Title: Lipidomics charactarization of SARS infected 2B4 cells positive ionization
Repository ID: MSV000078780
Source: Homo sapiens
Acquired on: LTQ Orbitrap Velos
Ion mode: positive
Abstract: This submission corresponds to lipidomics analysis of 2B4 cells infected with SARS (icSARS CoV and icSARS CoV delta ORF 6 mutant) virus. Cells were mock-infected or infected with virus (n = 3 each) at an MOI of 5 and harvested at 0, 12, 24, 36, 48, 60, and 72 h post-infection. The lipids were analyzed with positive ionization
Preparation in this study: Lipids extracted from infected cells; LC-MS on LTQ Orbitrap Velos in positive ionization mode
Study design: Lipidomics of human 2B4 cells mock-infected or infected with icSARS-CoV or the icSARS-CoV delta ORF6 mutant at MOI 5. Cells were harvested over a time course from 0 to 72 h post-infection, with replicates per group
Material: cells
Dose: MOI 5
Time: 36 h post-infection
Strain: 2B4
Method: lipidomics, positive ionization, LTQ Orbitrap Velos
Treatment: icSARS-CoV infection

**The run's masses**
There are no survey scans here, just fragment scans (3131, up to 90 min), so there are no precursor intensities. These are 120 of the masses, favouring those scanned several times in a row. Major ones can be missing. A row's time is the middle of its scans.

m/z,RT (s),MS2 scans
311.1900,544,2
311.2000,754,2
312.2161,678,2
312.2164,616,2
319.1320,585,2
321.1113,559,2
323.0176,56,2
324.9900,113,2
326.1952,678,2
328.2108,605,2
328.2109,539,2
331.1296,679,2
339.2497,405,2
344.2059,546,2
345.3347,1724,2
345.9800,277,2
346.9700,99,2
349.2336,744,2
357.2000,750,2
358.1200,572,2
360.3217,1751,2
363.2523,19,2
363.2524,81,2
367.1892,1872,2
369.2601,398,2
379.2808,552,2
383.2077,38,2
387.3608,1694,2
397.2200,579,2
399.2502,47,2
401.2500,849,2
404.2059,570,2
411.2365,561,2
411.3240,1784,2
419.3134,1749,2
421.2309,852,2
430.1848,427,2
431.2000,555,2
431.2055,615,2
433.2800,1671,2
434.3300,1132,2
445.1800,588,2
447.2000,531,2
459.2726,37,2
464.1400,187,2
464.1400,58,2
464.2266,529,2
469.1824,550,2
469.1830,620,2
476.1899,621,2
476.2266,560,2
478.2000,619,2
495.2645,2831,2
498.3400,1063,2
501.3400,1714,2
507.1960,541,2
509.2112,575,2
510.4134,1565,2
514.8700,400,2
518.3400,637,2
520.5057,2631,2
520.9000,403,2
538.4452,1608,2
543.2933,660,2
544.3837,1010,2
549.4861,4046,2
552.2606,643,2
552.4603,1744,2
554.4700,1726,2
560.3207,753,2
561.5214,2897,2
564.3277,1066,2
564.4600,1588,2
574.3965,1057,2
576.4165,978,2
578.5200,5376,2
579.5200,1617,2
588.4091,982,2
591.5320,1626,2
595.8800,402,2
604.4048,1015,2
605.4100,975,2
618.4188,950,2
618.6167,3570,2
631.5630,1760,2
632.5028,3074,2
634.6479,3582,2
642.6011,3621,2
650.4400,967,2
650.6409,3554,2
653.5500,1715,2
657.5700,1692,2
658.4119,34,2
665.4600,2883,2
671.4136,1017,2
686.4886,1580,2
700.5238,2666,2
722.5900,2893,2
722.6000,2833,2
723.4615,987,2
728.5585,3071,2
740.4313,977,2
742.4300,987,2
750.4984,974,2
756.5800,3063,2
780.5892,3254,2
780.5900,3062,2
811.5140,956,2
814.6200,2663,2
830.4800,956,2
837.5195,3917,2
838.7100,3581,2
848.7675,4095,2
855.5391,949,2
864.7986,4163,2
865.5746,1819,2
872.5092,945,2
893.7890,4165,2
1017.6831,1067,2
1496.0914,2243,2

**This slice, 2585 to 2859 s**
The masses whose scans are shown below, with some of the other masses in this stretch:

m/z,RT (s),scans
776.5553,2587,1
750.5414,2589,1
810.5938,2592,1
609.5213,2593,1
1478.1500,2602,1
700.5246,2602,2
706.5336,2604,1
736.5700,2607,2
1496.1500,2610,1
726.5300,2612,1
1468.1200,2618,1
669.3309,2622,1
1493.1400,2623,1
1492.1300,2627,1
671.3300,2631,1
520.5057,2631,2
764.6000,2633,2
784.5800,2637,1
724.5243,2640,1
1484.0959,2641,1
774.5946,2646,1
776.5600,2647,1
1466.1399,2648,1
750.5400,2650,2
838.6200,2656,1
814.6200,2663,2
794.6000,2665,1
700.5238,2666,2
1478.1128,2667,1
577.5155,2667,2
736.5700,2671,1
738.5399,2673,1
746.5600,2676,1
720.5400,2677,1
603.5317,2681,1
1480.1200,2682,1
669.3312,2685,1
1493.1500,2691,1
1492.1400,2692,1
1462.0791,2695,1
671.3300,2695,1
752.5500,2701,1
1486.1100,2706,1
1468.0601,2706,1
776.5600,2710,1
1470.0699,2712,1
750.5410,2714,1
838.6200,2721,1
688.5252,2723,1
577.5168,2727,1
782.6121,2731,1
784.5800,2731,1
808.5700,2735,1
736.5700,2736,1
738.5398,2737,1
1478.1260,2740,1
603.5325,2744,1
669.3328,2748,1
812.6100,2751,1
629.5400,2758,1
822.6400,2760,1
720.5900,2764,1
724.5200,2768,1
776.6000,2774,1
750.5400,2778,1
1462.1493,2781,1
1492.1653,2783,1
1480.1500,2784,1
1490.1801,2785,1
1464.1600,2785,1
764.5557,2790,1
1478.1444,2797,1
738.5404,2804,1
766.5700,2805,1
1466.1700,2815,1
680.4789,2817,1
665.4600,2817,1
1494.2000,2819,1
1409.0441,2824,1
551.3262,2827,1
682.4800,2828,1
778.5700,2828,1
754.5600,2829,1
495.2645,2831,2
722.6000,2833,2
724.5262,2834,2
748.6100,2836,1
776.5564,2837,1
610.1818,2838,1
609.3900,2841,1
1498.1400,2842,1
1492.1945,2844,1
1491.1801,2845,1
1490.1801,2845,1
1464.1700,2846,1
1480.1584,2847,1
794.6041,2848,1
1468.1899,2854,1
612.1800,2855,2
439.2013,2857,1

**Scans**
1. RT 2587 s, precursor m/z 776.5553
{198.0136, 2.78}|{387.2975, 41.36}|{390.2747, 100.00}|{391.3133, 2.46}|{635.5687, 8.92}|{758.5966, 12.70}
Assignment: Tentative composition C45H79NO7P+. A better scan would help confirm this.
Peak assignments: 390.2747: C20H41NO4P+

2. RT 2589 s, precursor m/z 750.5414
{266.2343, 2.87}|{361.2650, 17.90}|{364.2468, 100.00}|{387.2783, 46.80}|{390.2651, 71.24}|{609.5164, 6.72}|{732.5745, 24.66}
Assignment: Tentative composition C43H77NO7P+.
Peak assignments: 390.2651: C23H36NO4+; 364.2468: C21H34NO4+

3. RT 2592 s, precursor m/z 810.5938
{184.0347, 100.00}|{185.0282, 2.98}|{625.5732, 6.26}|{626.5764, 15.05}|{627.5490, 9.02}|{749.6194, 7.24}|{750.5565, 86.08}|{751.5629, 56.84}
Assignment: Tentative composition C46H85NO8P+. A better scan would help confirm this.
Peak assignments: 751.5629: C44H80O7P+ (loss of C2H5NO); 750.5565: C44H79O7P+•; 625.5732: C39H77O5+ (loss of C7H8NO3P)

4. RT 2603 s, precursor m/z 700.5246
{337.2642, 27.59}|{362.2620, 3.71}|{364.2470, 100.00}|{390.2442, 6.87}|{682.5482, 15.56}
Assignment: The ion is C39H75NO7P+. A better scan would help confirm this.
Peak assignments: 364.2470: C21H34NO4+

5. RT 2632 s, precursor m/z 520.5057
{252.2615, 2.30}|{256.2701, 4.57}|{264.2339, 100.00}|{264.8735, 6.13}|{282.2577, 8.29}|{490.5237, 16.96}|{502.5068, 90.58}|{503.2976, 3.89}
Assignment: The ion is C34H66NO2+. A better scan would help confirm this. Some main peaks are unassigned, so the spectrum may be mixed.

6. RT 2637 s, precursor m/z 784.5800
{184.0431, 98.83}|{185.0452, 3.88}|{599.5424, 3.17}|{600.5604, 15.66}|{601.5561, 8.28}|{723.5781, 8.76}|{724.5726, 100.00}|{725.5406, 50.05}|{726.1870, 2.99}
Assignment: Tentative composition C44H83NO8P+.

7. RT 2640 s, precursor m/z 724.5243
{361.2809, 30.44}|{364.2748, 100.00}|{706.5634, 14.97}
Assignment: Probably PE 36:3, C41H76NO8P, as [M+H-H2O]+.

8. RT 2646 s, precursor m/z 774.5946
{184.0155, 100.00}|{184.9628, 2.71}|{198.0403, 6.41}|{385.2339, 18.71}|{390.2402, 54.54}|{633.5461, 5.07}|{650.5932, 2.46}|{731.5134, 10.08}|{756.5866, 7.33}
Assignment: Tentative composition C43H85NO8P+. A better scan would help confirm this.
Peak assignments: 756.5866: C43H83NO7P+ (loss of H2O); 633.5461: C40H73O5+; 385.2339: C17H38O7P+; 198.0403: C8H8NO5+; 184.0155: C7H7NO3P+

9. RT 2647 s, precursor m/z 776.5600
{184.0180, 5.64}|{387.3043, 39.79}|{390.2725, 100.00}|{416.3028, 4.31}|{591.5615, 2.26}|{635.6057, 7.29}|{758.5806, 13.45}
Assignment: Tentative composition C45H79NO7P+. A better scan would help confirm this. Some main peaks are unassigned, so the spectrum may be mixed.

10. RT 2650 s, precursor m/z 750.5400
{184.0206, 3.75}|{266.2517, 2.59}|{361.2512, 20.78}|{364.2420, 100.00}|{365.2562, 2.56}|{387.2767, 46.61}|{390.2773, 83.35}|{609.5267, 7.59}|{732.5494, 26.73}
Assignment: Tentative composition C43H77NO7P+. A better scan would help confirm this.
Peak assignments: 387.2767: C24H37NO3+•

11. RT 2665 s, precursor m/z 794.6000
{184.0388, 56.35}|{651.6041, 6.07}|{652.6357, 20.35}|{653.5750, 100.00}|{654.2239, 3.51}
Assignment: Tentative composition C46H85NO7P+.
Peak assignments: 652.6357: C45H82NO+ (loss of CH3O6P); 651.6041: C45H79O2+ (loss of CH6NO5P); 184.0388: C11H6NO2+

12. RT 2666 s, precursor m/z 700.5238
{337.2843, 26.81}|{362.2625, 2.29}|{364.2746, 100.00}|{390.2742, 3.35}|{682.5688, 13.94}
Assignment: Tentative composition C39H75NO7P+. A better scan would help confirm this.
Peak assignments: 337.2843: C18H42O3P+

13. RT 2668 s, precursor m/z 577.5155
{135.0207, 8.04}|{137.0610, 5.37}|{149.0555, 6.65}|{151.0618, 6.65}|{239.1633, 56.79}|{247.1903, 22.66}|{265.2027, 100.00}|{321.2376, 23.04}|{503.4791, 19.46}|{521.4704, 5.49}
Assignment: The ion is C37H69O4+. A better scan would help confirm this.

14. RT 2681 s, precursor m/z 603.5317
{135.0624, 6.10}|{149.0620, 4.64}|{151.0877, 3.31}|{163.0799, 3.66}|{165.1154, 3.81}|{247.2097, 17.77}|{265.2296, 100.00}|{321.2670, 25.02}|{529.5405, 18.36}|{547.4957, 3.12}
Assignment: The ion is C39H71O4+. A better scan would help confirm this. Some main peaks are unassigned, so the spectrum may be mixed.

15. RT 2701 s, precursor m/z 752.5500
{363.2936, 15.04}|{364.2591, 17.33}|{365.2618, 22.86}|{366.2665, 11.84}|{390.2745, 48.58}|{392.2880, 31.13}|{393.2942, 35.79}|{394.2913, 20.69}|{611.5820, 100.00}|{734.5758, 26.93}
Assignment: Tentative composition C43H77NO7P+. What was isolated is the M+2 isotope of that ion.

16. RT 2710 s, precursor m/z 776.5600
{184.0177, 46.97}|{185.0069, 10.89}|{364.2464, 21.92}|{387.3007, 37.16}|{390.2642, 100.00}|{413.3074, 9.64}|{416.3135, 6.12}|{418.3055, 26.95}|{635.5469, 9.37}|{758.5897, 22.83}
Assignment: Tentatively the lipid PE O-40:7 (C45H78NO7P, [M+H]+). A better scan would help confirm this.
Peak assignments: 418.3055: C22H45NO4P+; 416.3135: C26H42NO3+; 390.2642: C23H36NO4+; 387.3007: C22H44O3P+; 364.2464: C21H34NO4+

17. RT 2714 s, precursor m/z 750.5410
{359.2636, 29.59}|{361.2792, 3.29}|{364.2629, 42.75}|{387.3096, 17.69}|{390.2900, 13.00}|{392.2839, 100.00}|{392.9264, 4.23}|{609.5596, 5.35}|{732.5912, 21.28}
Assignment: Tentative composition C43H77NO7P+.
Peak assignments: 609.5596: C42H73O2+ (loss of CH4NO5P); 364.2629: C25H34NO+

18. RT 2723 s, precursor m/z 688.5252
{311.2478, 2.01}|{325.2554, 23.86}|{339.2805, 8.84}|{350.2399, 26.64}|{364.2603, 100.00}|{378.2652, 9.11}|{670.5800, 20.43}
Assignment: Tentative composition C38H75NO7P+.
Peak assignments: 378.2652: C22H36NO4+; 364.2603: C18H39NO4P+

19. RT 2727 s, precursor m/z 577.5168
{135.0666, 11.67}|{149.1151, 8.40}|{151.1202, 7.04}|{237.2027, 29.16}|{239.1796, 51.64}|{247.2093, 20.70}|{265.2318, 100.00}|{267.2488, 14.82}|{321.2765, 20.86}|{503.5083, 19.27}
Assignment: The ion is C37H69O4+. A better scan would help confirm this.

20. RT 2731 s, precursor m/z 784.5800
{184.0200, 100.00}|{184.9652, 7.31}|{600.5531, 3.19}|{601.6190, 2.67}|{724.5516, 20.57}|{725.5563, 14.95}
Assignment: Tentative composition C44H83NO8P+. A better scan would help confirm this.

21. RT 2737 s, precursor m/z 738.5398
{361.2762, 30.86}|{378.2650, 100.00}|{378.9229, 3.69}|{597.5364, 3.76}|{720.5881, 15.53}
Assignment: Tentative composition C42H77NO7P+. Class: Glycerophospholipids.
Peak assignments: 378.2650: C22H36NO4+; 361.2762: C26H35N+•

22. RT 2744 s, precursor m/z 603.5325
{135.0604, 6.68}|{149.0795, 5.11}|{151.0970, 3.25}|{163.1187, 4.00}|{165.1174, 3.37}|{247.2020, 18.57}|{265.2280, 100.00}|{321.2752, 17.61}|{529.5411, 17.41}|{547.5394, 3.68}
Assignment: Tentative composition C39H71O4+. Some main peaks are unassigned, so the spectrum may be mixed.

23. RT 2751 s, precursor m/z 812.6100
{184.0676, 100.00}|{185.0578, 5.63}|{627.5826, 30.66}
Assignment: Tentative composition C46H87NO8P+. Some main peaks are unassigned, so the spectrum may be mixed.

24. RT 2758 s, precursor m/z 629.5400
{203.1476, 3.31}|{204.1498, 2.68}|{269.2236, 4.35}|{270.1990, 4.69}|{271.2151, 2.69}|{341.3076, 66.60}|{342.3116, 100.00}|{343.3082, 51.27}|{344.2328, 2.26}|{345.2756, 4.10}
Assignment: Tentative composition C41H71O4+. What was isolated is the M+2 isotope of that ion.

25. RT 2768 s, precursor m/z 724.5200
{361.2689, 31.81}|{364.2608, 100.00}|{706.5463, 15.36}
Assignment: Tentative composition C41H75NO7P+.
Peak assignments: 364.2608: C18H39NO4P+

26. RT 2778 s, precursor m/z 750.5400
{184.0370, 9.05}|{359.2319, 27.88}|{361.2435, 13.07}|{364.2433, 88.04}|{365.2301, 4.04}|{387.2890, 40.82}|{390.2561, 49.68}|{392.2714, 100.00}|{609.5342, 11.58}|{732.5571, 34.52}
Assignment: Tentative composition C43H77NO7P+.
Peak assignments: 609.5342: C38H74O3P+ (loss of C5H3NO4); 387.2890: C25H39O3+; 184.0370: C4H11NO5P+

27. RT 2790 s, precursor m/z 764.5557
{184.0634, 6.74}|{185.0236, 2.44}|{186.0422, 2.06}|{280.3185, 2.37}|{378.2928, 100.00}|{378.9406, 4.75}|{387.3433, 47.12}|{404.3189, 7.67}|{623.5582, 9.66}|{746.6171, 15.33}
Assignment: Tentatively the lipid PC 36:4 (C44H80NO8P, [M+H-H2O]+).

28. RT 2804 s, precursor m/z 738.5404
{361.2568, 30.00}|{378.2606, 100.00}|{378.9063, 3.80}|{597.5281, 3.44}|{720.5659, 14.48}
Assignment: The ion is C42H77NO7P+. A better scan would help confirm this.

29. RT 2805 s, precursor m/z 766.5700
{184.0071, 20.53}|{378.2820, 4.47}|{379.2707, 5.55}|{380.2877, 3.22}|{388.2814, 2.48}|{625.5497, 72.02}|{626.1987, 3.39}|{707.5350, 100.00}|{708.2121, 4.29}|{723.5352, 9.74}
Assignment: Tentative composition C44H81NO7P+. A better scan would help confirm this.
Peak assignments: 707.5350: C42H76O6P+ (loss of C2H5NO)

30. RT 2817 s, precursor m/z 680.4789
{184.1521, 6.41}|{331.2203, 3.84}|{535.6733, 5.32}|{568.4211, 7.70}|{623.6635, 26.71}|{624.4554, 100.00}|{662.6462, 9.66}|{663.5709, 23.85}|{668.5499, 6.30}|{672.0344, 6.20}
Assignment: Tentative composition C42H67NO4P+. This ion alone may not settle the call.
Peak assignments: 624.4554: C39H63NO3P+ (loss of C3H4O)

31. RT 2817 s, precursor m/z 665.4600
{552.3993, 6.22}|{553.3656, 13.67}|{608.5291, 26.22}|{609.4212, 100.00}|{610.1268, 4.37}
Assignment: [M+H]+ of C42H63O4P; best candidate, uncertain: Tris(2,4-di-tert-butylphenyl)phosphate, CC(C)(C)c1ccc(OP(=O)(Oc2ccc(C(C)(C)C)cc2C(C)(C)C)Oc2ccc(C(C)(C)C)cc2C(C)(C)C)c(C(C)(C)C)c1. What was isolated is the M+2 isotope of that ion.

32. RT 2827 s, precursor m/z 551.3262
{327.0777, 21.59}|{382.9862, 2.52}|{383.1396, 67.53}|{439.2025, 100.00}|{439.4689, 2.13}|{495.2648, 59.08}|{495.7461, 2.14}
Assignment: Tentatively bis(2,4-ditert-butylphenyl) phenyl phosphate, CC(C)(C)c1ccc(OP(=O)(Oc2ccccc2)Oc2ccc(C(C)(C)C)cc2C(C)(C)C)c(C(C)(C)C)c1 or a related isomer (C34H47O4P, [M+H]+). Class: Organic phosphoric acids and derivatives.
Peak assignments: 495.2648: C30H40O4P+ (loss of C4H8); 439.2025: C26H32O4P+ (loss of C8H16); 383.1396: C22H24O4P+ (loss of C12H24); 327.0777: C18H16O4P+
Candidates for C34H47O4P [M+H]+, with the chance of each: bis(2,4-ditert-butylphenyl) phenyl phosphate, CC(C)(C)c1ccc(OP(=O)(Oc2ccccc2)Oc2ccc(C(C)(C)C)cc2C(C)(C)C)c(C(C)(C)C)c1, p=0.34; none of these, p=0.66

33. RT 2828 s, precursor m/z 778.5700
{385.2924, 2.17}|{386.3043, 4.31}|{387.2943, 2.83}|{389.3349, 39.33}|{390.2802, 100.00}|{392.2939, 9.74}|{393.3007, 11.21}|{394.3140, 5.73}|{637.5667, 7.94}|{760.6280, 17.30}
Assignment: The ion is C45H81NO7P+. A better scan would help confirm this.
Peak assignments: 637.5667: C40H78O3P+ (loss of C5H3NO4); 393.3007: C24H41O4+; 392.2939: C27H38NO+; 390.2802: C27H36NO+; 386.3043: C25H40NO2+

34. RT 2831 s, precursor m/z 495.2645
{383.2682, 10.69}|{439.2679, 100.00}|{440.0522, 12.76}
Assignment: The ion is C30H40O4P+. A better scan would help confirm this. Some main peaks are unassigned, so the spectrum may be mixed.

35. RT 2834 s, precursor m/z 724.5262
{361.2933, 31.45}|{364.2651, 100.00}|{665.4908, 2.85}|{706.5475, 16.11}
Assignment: Tentative composition C41H75NO7P+. A better scan would help confirm this.

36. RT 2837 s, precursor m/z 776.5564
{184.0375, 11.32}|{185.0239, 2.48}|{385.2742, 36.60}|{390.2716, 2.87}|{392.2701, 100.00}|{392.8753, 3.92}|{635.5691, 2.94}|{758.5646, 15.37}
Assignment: Tentative composition C45H79NO7P+. A better scan would help confirm this.
Peak assignments: 385.2742: C25H37O3+; 184.0375: C4H11NO5P+

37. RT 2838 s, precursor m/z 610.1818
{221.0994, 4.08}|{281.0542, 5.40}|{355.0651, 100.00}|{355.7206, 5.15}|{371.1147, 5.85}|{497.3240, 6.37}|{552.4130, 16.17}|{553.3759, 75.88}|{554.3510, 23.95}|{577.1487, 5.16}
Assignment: Reads as siloxane background ion. A better scan would help confirm this.

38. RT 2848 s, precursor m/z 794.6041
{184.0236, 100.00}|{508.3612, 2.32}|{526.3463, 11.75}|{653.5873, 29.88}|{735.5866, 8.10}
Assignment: Tentative composition C46H85NO7P+. A better scan would help confirm this.

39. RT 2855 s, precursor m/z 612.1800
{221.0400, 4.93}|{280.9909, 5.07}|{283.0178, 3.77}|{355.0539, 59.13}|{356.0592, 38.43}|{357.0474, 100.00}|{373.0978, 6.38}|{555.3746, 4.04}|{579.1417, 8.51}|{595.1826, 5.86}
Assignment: Reads as siloxane background ion. A better scan would help confirm this.

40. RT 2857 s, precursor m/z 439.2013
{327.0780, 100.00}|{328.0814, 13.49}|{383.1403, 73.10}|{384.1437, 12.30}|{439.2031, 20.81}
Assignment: Ion C26H32O4P+, likely [M+H]+ of C26H31O4P; structure open.
Peak assignments: 439.2031: C26H32O4P+ precursor; 383.1403: C22H24O4P+ (loss of C4H8); 327.0780: C18H16O4P+ (loss of C8H16)

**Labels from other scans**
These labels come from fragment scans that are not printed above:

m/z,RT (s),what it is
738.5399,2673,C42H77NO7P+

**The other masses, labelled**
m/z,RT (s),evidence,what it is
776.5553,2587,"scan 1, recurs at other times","tentatively C45H79NO7P+ (perhaps background, or a peak's tail)"
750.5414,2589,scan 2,tentatively C43H77NO7P+
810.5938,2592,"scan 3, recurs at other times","tentatively C46H85NO8P+ (perhaps background, or a peak's tail)"
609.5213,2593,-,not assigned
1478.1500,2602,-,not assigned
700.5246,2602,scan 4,probably C39H75NO7P+
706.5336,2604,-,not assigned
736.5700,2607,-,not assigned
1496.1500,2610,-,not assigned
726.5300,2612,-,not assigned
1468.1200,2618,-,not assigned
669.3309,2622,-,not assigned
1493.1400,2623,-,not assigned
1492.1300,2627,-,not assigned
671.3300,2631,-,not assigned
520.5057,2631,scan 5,probably C34H66NO2+ (the spectrum may be mixed)
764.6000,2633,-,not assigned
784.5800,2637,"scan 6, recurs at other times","tentatively C44H83NO8P+ (perhaps background, or a peak's tail)"
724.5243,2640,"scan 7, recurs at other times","likely PE 36:3, C41H76NO8P [M+H-H2O]+ (perhaps background, or a peak's tail)"
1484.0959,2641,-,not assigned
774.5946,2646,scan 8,tentatively C43H85NO8P+
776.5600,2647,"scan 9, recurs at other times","tentatively C45H79NO7P+ (the spectrum may be mixed) (perhaps background, or a peak's tail)"
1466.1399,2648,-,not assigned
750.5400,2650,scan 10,tentatively C43H77NO7P+
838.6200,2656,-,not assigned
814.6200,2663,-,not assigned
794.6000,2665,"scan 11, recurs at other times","tentatively C46H85NO7P+ (perhaps background, or a peak's tail)"
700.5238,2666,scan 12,tentatively C39H75NO7P+
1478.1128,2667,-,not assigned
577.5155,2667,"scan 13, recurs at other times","probably C37H69O4+ (perhaps background, or a peak's tail)"
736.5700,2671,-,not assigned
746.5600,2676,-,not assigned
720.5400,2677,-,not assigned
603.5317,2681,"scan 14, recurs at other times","probably C39H71O4+ (the spectrum may be mixed) (perhaps background, or a peak's tail)"
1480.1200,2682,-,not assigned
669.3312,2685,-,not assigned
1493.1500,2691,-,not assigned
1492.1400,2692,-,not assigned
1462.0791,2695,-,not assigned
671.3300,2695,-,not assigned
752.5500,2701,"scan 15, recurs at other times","perhaps an isotope peak of C43H77NO7P+ (perhaps background, or a peak's tail)"
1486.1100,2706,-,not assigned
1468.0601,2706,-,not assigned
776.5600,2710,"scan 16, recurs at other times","tentatively PE O-40:7, C45H78NO7P [M+H]+ (perhaps background, or a peak's tail)"
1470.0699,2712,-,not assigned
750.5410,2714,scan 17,tentatively C43H77NO7P+
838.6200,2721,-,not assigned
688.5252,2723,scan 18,tentatively C38H75NO7P+
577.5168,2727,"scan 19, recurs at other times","probably C37H69O4+ (perhaps background, or a peak's tail)"
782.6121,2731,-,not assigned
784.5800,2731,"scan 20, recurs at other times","tentatively C44H83NO8P+ (perhaps background, or a peak's tail)"
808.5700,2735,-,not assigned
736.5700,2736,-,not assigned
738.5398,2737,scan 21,tentatively C42H77NO7P+
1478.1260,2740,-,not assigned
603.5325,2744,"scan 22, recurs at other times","tentatively C39H71O4+ (the spectrum may be mixed) (perhaps background, or a peak's tail)"
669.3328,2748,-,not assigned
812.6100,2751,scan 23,tentatively C46H87NO8P+ (the spectrum may be mixed)
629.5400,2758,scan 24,perhaps an isotope peak of C41H71O4+
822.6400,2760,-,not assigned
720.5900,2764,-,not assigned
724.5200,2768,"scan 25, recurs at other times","tentatively C41H75NO7P+ (perhaps background, or a peak's tail)"
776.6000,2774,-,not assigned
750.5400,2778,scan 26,tentatively C43H77NO7P+
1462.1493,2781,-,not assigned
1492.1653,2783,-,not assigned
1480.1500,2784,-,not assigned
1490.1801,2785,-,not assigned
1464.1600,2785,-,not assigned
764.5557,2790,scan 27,"tentatively PC 36:4, C44H80NO8P [M+H-H2O]+"
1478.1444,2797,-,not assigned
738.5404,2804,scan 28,probably C42H77NO7P+
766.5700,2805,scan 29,tentatively C44H81NO7P+
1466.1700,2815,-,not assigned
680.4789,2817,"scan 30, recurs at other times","tentatively C42H67NO4P+ (perhaps background, or a peak's tail)"
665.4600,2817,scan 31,perhaps an isotope peak of C42H64O4P+
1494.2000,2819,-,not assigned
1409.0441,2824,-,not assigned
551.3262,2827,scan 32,"tentatively bis(2,4-ditert-butylphenyl) phenyl phosphate or an isomer, C34H47O4P [M+H]+, usually a lab contaminant"
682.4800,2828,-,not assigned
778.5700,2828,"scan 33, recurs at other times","probably C45H81NO7P+ (perhaps background, or a peak's tail)"
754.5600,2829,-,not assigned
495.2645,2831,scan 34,probably C30H40O4P+ (the spectrum may be mixed)
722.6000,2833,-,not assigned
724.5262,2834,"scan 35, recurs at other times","tentatively C41H75NO7P+ (perhaps background, or a peak's tail)"
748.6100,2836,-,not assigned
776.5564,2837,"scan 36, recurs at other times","tentatively C45H79NO7P+ (perhaps background, or a peak's tail)"
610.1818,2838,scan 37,probably a siloxane background ion
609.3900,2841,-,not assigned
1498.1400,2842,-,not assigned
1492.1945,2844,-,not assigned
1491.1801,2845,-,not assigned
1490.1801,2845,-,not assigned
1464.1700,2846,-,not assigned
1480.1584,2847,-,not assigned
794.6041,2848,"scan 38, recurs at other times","tentatively C46H85NO7P+ (perhaps background, or a peak's tail)"
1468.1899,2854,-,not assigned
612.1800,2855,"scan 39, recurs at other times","probably a siloxane background ion (perhaps background, or a peak's tail)"
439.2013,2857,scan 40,probably C26H31O4P [M+H]+